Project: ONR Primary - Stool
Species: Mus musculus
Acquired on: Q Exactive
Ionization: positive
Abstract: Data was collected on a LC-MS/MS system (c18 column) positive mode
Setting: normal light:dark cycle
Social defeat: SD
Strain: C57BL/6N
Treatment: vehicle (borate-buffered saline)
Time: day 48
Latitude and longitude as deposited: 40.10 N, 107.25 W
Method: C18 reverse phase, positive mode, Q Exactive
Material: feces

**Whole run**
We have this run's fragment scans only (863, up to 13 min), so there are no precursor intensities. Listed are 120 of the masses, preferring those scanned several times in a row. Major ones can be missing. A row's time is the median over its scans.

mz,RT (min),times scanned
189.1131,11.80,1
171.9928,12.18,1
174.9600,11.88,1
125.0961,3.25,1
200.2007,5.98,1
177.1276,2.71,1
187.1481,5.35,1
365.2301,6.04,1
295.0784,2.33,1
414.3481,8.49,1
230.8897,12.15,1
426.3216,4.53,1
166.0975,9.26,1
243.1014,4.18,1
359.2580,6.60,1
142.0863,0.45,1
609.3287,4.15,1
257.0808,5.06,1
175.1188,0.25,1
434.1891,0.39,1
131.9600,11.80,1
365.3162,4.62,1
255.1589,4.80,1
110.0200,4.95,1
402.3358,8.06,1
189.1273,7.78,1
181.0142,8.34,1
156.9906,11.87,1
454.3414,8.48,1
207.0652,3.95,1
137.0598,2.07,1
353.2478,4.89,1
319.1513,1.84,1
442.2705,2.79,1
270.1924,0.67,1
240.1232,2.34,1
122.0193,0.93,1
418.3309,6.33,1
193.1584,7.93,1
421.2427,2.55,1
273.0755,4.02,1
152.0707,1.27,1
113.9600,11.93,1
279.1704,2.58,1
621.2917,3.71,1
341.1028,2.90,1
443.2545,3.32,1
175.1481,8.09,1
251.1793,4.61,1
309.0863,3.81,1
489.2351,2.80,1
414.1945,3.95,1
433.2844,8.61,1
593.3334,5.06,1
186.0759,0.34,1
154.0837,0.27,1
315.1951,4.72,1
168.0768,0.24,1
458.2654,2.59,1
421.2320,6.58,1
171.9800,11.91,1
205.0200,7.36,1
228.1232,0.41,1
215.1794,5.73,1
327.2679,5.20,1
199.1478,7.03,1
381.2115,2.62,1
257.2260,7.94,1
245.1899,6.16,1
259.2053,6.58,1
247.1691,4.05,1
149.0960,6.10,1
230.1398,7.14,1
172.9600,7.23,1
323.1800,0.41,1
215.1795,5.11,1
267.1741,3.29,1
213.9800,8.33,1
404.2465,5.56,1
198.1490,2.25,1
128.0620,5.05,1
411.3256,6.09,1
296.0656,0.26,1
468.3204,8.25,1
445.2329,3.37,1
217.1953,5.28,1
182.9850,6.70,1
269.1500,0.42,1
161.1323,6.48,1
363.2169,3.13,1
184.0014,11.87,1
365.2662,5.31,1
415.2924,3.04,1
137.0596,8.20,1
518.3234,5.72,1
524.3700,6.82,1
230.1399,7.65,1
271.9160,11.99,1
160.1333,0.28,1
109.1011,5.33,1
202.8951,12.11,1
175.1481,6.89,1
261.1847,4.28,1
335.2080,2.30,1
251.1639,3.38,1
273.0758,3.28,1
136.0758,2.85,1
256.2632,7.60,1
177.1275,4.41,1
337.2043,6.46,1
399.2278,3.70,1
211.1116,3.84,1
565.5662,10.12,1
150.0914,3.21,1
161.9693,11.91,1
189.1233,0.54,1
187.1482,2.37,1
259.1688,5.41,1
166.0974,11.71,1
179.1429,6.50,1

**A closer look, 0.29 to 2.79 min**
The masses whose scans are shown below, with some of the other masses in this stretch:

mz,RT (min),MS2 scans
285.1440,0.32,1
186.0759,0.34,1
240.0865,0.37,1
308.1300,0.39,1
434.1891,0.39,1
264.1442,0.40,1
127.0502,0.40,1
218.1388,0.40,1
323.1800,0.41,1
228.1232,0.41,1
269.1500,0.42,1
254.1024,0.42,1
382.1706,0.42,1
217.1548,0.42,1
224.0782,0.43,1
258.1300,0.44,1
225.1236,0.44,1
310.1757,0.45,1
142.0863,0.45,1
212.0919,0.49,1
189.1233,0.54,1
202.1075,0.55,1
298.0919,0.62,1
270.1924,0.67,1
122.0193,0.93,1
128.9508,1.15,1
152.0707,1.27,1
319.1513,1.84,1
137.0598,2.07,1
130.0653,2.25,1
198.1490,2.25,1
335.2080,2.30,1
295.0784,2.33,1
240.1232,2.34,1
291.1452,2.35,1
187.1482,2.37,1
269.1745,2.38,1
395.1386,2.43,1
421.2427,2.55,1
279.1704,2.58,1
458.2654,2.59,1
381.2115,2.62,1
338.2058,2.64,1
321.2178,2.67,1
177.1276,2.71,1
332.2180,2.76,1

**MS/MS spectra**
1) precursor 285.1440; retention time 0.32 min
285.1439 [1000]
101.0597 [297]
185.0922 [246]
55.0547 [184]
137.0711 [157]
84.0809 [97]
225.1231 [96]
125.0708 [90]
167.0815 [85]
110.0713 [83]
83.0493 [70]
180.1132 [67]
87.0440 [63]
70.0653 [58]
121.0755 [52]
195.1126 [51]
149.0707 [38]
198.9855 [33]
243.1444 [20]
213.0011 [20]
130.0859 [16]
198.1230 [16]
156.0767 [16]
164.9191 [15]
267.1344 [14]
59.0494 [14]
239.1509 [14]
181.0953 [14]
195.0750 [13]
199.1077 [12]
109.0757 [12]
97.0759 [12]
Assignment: Best ion formula, uncertain: C13H21N2O5+. Confidence 0.80.
Peak formulas, by exact mass: 55.0547 C4H7+; 59.0494 C3H7O+; 70.0653 C4H8N+; 83.0493 C5H7O+; 84.0809 C5H10N+; 87.0440 C4H7O2+; 97.0759 C5H9N2+; 101.0597 C5H9O2+; 109.0757 C6H9N2+; 121.0755 C7H9N2+; 125.0708 C6H9N2O+; 130.0859 C6H12NO2+; 137.0711 C7H9N2O+; 149.0707 C8H9N2O+; 167.0815 C8H11N2O2+; 185.0922 C8H13N2O3+; 195.1126 C10H15N2O2+ loss of C3H6O3; 199.1077 C9H15N2O3+ loss of C4H6O2; 225.1231 C11H17N2O3+ loss of C2H4O2; 267.1344 C13H19N2O4+ loss of H2O; 285.1439 C13H21N2O5+ (precursor)

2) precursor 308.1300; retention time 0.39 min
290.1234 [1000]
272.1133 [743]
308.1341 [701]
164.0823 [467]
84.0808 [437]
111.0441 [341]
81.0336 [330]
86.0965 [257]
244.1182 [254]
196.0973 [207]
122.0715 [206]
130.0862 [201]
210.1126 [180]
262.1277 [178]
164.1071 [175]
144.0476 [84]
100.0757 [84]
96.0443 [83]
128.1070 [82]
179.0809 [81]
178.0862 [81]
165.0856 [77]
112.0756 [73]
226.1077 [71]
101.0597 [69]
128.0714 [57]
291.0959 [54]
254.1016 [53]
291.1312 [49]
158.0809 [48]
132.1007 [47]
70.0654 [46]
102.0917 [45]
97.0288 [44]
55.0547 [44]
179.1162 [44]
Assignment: Small ions: 164.1071 C10H14NO+, 128.0714 C6H10NO2+, 111.0441 C6H7O2+, 100.0757 C5H10NO+, 86.0965 C5H12N+, 84.0808 C5H10N+, 81.0336 C5H5O+. No formula scored well. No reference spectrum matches.

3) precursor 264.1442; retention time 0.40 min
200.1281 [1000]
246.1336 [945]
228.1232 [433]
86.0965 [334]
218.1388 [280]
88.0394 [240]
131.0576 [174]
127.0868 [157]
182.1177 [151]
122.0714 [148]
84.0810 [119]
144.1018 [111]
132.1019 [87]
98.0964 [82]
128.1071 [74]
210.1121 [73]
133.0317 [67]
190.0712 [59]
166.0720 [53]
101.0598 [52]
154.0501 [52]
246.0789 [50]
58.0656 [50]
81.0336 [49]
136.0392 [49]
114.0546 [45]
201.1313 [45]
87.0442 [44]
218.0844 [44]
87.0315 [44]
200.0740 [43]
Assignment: Likely formula C11H21NO6 ([M+H]+, ion C11H22NO6+). Confidence 0.97.
Peak formulas, by exact mass: 58.0656 C3H8N+; 81.0336 C5H5O+; 84.0810 C5H10N+; 86.0965 C5H12N+; 87.0442 C4H7O2+; 88.0394 C3H6NO2+; 98.0964 C6H12N+; 101.0598 C5H9O2+; 114.0546 C5H8NO2+; 128.1071 C7H14NO+; 132.1019 C6H14NO2+; 136.0392 C7H6NO2+; 144.1018 C7H14NO2+; 166.0720 C5H12NO5+ loss of C6H10O; 182.1177 C10H16NO2+; 190.0712 C7H12NO5+ loss of C4H10O; 200.1281 C10H18NO3+ loss of CH2O2 + H2O; 210.1121 C11H16NO3+ loss of 3 H2O; 218.1388 C10H20NO4+ loss of CH2O2; 228.1232 C11H18NO4+ loss of 2 H2O; 246.1336 C11H20NO5+ loss of H2O
Chance of each structure for C11H21NO6 [M+H]+: CC(C)CC(NCC(=O)C(O)C(O)CO)C(=O)O, p=0.19; CC(C)CC(NCC1(O)OCC(O)C1O)C(=O)O (in silico), p=0.06; none of these, p=0.75

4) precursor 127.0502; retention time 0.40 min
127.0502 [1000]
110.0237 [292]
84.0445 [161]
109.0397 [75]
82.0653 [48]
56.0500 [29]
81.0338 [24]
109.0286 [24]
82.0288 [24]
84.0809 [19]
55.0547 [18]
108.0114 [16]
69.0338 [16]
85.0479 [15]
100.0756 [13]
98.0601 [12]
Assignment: Level 3: C5H6N2O2 | [M+H]+ | Thymine or isomer | Cc1cnc(O)nc1O. Compound class: Organoheterocyclic compounds / Diazines.
Peak formulas, by exact mass: 56.0500 C3H6N+ loss of C2HNO2; 82.0288 C4H4NO+ loss of CH3NO; 84.0445 C4H6NO+ loss of HNCO; 109.0397 C5H5N2O+ loss of H2O; 110.0237 C5H4NO2+ loss of NH3; 127.0502 C5H7N2O2+ (precursor)

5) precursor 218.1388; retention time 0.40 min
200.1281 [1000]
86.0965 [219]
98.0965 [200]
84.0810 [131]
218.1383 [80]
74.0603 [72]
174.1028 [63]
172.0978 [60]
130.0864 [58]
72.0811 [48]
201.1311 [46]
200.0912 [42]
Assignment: Composition C10H20NO4+; not identified further. Confidence 1.00.
Peak formulas, by exact mass: 72.0811 C4H10N+; 74.0603 C3H8NO+; 84.0810 C5H10N+; 86.0965 C5H12N+; 98.0965 C6H12N+; 130.0864 C6H12NO2+ loss of C4H8O2; 172.0978 C8H14NO3+ loss of C2H6O; 200.1281 C10H18NO3+ loss of H2O; 218.1383 C10H20NO4+ (precursor)

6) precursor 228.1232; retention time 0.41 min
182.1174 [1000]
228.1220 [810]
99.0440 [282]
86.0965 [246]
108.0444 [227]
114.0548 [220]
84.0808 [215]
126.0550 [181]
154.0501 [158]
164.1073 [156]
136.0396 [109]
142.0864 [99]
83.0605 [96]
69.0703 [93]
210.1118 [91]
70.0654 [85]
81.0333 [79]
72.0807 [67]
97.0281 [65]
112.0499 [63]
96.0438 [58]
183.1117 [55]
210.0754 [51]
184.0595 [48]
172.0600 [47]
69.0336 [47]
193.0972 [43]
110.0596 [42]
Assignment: Elutes with scan 3, and the two masses fit one molecule, C11H21NO6, as [M+H]+ there and [M+H-2H2O]+ here. That would make the ion C11H18NO4+.
Peak formulas, by exact mass: 69.0336 C4H5O+; 69.0703 C5H9+; 70.0654 C4H8N+; 72.0807 C4H10N+; 81.0333 C5H5O+; 84.0808 C5H10N+; 86.0965 C5H12N+; 96.0438 C5H6NO+; 97.0281 C5H5O2+; 99.0440 C5H7O2+; 108.0444 C6H6NO+; 110.0596 C6H8NO+; 114.0548 C5H8NO2+; 126.0550 C6H8NO2+; 142.0864 C7H12NO2+ loss of C4H6O2; 154.0501 C7H8NO3+ loss of C4H10O; 164.1073 C10H14NO+ loss of CH2O2 + H2O; 172.0600 C7H10NO4+ loss of C4H8; 182.1174 C10H16NO2+ loss of CH2O2; 210.1118 C11H16NO3+ loss of H2O; 228.1220 C11H18NO4+ (precursor)

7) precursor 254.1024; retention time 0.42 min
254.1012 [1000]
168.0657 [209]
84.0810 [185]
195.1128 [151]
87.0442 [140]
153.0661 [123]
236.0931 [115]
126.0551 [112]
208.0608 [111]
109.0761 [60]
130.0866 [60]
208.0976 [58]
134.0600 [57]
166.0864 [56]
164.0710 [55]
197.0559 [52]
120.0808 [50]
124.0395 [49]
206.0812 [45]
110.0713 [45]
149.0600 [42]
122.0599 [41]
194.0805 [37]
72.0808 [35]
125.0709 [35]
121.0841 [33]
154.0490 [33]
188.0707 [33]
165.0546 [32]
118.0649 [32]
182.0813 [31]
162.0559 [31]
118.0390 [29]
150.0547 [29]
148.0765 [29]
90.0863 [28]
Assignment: Composition C12H16NO5+; not identified further. Confidence 0.99.
Peak formulas, by exact mass: 72.0808 C4H10N+; 84.0810 C5H10N+; 87.0442 C4H7O2+; 118.0649 C8H8N+; 120.0808 C8H10N+; 122.0599 C7H8NO+; 124.0395 C6H6NO2+; 126.0551 C6H8NO2+; 130.0866 C6H12NO2+; 134.0600 C8H8NO+; 148.0765 C9H10NO+; 149.0600 C9H9O2+; 150.0547 C8H8NO2+; 154.0490 C7H8NO3+; 162.0559 C9H8NO2+ loss of C3H8O3; 164.0710 C9H10NO2+ loss of C3H6O3; 165.0546 C9H9O3+ loss of C3H7NO2; 166.0864 C9H12NO2+ loss of C3H4O3; 168.0657 C8H10NO3+ loss of C4H6O2; 182.0813 C9H12NO3+ loss of C3H4O2; 188.0707 C11H10NO2+; 194.0805 C10H12NO3+ loss of C2H4O2; 206.0812 C11H12NO3+ loss of CH4O2; 208.0608 C10H10NO4+ loss of C2H6O; 208.0976 C11H14NO3+ loss of CH2O2; 236.0931 C12H14NO4+ loss of H2O; 254.1012 C12H16NO5+ (precursor)

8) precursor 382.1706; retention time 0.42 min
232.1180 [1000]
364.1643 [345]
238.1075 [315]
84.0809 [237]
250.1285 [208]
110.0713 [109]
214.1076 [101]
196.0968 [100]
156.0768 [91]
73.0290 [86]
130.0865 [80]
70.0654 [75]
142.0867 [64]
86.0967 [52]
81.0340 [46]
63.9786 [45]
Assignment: Likely formula C15H27NO10 ([M+H]+, ion C15H28NO10+). Confidence 0.89.
Peak formulas, by exact mass: 70.0654 C4H8N+; 73.0290 C3H5O2+; 81.0340 C5H5O+; 84.0809 C5H10N+; 86.0967 C5H12N+; 130.0865 C6H12NO2+; 142.0867 C7H12NO2+; 196.0968 C10H14NO3+; 214.1076 C10H16NO4+; 232.1180 C10H18NO5+; 238.1075 C12H16NO4+; 250.1285 C10H20NO6+

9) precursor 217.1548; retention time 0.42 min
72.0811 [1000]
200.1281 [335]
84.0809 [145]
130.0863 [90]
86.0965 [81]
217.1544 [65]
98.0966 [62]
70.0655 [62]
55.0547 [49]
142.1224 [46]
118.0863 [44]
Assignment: Likely formula C10H20N2O3 ([M+H]+, ion C10H21N2O3+). Confidence 0.96. Class: Carboxylic acids and derivatives.
Peak formulas, by exact mass: 55.0547 C4H7+; 70.0655 C4H8N+; 72.0811 C4H10N+; 84.0809 C5H10N+; 86.0965 C5H12N+; 98.0966 C6H12N+; 118.0863 C5H12NO2+ loss of C5H9NO; 130.0863 C6H12NO2+ loss of C4H9NO; 142.1224 C8H16NO+ loss of C2H5NO2; 200.1281 C10H18NO3+ loss of NH3; 217.1544 C10H21N2O3+ (precursor)

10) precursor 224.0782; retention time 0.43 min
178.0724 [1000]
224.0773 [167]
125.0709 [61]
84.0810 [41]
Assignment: Likely formula C8H9N5O3 ([M+H]+, ion C8H10N5O3+). Confidence 0.94. Class: Carboxylic acids and derivatives.
Peak formulas, by exact mass: 84.0810 C5H10N+; 125.0709 C6H9N2O+ loss of C2HN3O2; 178.0724 C7H8N5O+ loss of CH2O2; 224.0773 C8H10N5O3+ (precursor)
Chance of each structure for C8H9N5O3 [M+H]+: 2-[(6-oxo-1,7-dihydropurin-2-yl)amino]propanoic acid, CC(Nc1nc2nc[nH]c2c(=O)[nH]1)C(=O)O, p=0.46; none of these, p=0.54

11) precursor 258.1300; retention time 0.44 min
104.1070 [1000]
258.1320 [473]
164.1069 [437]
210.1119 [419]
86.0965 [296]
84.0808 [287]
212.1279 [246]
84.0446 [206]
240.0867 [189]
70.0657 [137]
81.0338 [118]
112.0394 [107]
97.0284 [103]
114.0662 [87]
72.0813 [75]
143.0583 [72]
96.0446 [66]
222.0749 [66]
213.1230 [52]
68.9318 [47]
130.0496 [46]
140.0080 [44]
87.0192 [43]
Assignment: Small ions: 104.1070 C5H14NO+, 86.0965 C5H12N+, 84.0808 C5H10N+, 72.0813 C4H10N+, 70.0657 C4H8N+. No formula scored well. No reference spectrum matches.

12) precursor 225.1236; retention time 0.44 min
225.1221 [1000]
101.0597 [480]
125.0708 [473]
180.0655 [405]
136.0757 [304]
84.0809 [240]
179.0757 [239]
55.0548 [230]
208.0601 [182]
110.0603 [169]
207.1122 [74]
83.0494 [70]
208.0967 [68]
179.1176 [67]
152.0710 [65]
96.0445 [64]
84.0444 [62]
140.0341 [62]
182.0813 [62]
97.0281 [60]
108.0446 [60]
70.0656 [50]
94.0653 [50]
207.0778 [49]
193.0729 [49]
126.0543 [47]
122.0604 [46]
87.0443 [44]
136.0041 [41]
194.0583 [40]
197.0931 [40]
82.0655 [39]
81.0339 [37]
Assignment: Best ion formula, uncertain: C11H17N2O3+. Confidence 0.83.
Peak formulas, by exact mass: 55.0548 C4H7+; 70.0656 C4H8N+; 81.0339 C5H5O+; 82.0655 C5H8N+; 83.0494 C5H7O+; 84.0444 C4H6NO+; 84.0809 C5H10N+; 87.0443 C4H7O2+; 94.0653 C6H8N+; 96.0445 C5H6NO+; 97.0281 C5H5O2+; 101.0597 C5H9O2+; 108.0446 C6H6NO+; 110.0603 C6H8NO+; 122.0604 C7H8NO+; 125.0708 C6H9N2O+; 126.0543 C6H8NO2+ loss of C5H9NO; 136.0757 C8H10NO+ loss of C3H7NO2; 140.0341 C6H6NO3+ loss of C5H11N; 152.0710 C8H10NO2+ loss of C3H7NO; 179.1176 C10H15N2O+ loss of CH2O2; 180.0655 C9H10NO3+ loss of C2H7N; 182.0813 C9H12NO3+ loss of C2H5N; 193.0729 C10H11NO3+•; 197.0931 C9H13N2O3+ loss of C2H4; 207.1122 C11H15N2O2+ loss of H2O; 208.0967 C11H14NO3+ loss of NH3; 225.1221 C11H17N2O3+ (precursor)

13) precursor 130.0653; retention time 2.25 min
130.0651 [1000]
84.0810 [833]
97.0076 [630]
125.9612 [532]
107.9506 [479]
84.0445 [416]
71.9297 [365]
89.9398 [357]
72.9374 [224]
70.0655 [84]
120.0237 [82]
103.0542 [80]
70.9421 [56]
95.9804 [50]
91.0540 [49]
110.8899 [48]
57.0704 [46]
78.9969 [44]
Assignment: Best ion formula, uncertain: C9H8N+. Possibly formed in the source. Some main peaks are unassigned, so the spectrum may be mixed.

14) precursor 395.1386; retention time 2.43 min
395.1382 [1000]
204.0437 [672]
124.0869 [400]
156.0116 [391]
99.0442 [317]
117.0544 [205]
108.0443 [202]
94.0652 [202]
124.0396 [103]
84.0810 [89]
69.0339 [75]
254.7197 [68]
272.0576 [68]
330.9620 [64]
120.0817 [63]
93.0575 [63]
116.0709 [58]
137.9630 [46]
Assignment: Small ions: 124.0869 C6H10N3+, 124.0396 C6H6NO2+, 117.0544 C5H9O3+, 116.0709 C5H10NO2+, 99.0442 C5H7O2+, 94.0652 C6H8N+, 84.0810 C5H10N+, 69.0339 C4H5O+. Candidate ion formulas, none certain: C17H23N4O5S+ 0.47. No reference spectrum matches.

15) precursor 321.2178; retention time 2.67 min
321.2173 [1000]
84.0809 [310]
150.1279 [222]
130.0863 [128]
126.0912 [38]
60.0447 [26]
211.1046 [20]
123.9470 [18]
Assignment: Candidate ion formulas, none certain: C18H29N2O3+ 0.65. Top candidate: [M+H]+ of C18H28N2O3. Under C18H29N2O3+: assigned ions: 150.1279 C10H16N+, 130.0863 C6H12NO2+, 126.0912 C7H12NO+, 84.0809 C5H10N+, 60.0447 C2H6NO+. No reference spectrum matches.

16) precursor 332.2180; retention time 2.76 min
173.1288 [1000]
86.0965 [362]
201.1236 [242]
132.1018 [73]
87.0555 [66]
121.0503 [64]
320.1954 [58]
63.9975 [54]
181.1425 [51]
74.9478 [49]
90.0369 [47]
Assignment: Likely formula C15H29N3O5 ([M+H]+, ion C15H30N3O5+). Confidence 0.97. Class: Carboxylic acids and derivatives.
Peak formulas, by exact mass: 86.0965 C5H12N+; 87.0555 C3H7N2O+; 121.0503 C4H9O4+; 132.1018 C6H14NO2+; 173.1288 C8H17N2O2+; 201.1236 C9H17N2O3+
Chance of each structure for C15H29N3O5 [M+H]+: Ser-Ile-Ile, CCC(C)C(NC(=O)C(NC(=O)C(N)CO)C(C)CC)C(=O)O, p=0.16; Ser-Ile-Leu, CCC(C)C(NC(=O)C(N)CO)C(=O)NC(CC(C)C)C(=O)O, p=0.10; Ser-Leu-Leu, CC(C)CC(NC(=O)C(CC(C)C)NC(=O)C(N)CO)C(=O)O, p=0.04; Ser-Leu-Ile, CCC(C)C(NC(=O)C(CC(C)C)NC(=O)C(N)CO)C(=O)O, p=0.04; none of these, p=0.66

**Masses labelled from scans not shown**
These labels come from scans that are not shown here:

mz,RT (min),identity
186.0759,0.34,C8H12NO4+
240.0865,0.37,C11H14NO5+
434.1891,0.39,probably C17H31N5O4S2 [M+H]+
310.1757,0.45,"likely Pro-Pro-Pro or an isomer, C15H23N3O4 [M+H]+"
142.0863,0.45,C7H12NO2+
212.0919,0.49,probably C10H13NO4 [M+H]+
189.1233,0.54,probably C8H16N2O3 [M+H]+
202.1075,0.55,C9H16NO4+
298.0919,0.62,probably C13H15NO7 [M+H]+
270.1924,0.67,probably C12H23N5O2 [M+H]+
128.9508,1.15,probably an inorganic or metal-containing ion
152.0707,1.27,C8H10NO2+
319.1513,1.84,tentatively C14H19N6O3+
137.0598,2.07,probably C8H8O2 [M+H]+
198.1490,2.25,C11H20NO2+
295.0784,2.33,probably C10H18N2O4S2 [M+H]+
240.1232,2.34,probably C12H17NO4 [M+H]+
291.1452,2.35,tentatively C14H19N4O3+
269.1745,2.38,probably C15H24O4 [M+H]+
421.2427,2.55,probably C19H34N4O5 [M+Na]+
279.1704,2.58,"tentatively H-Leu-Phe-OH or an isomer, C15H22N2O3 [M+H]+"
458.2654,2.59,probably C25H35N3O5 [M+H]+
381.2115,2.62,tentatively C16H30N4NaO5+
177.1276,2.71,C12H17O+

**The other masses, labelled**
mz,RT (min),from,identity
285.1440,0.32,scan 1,tentatively C13H21N2O5+
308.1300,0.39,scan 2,not assigned
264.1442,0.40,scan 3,probably C11H21NO6 [M+H]+
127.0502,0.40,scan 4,"tentatively Thymine or an isomer, C5H6N2O2 [M+H]+"
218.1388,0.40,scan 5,C10H20NO4+
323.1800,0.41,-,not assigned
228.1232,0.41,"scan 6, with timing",probably [M+H-2H2O]+ of the molecule that gives 264.1442 (C11H21NO6)
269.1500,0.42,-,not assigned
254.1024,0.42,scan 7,C12H16NO5+
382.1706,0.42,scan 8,probably C15H27NO10 [M+H]+
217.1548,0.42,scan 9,probably C10H20N2O3 [M+H]+
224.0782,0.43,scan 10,probably C8H9N5O3 [M+H]+
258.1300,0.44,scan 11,not assigned
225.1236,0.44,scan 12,tentatively C11H17N2O3+
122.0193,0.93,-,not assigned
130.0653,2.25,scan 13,tentatively C9H8N+ (the spectrum may be mixed)
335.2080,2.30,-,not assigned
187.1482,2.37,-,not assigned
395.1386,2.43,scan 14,not assigned
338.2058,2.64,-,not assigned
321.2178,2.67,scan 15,not assigned
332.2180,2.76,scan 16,probably C15H29N3O5 [M+H]+

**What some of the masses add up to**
- At 0.40 min, 2 masses probably come from one molecule, C11H21NO6: 264.1442 [M+H]+ and 228.1232 [M+H-2H2O]+.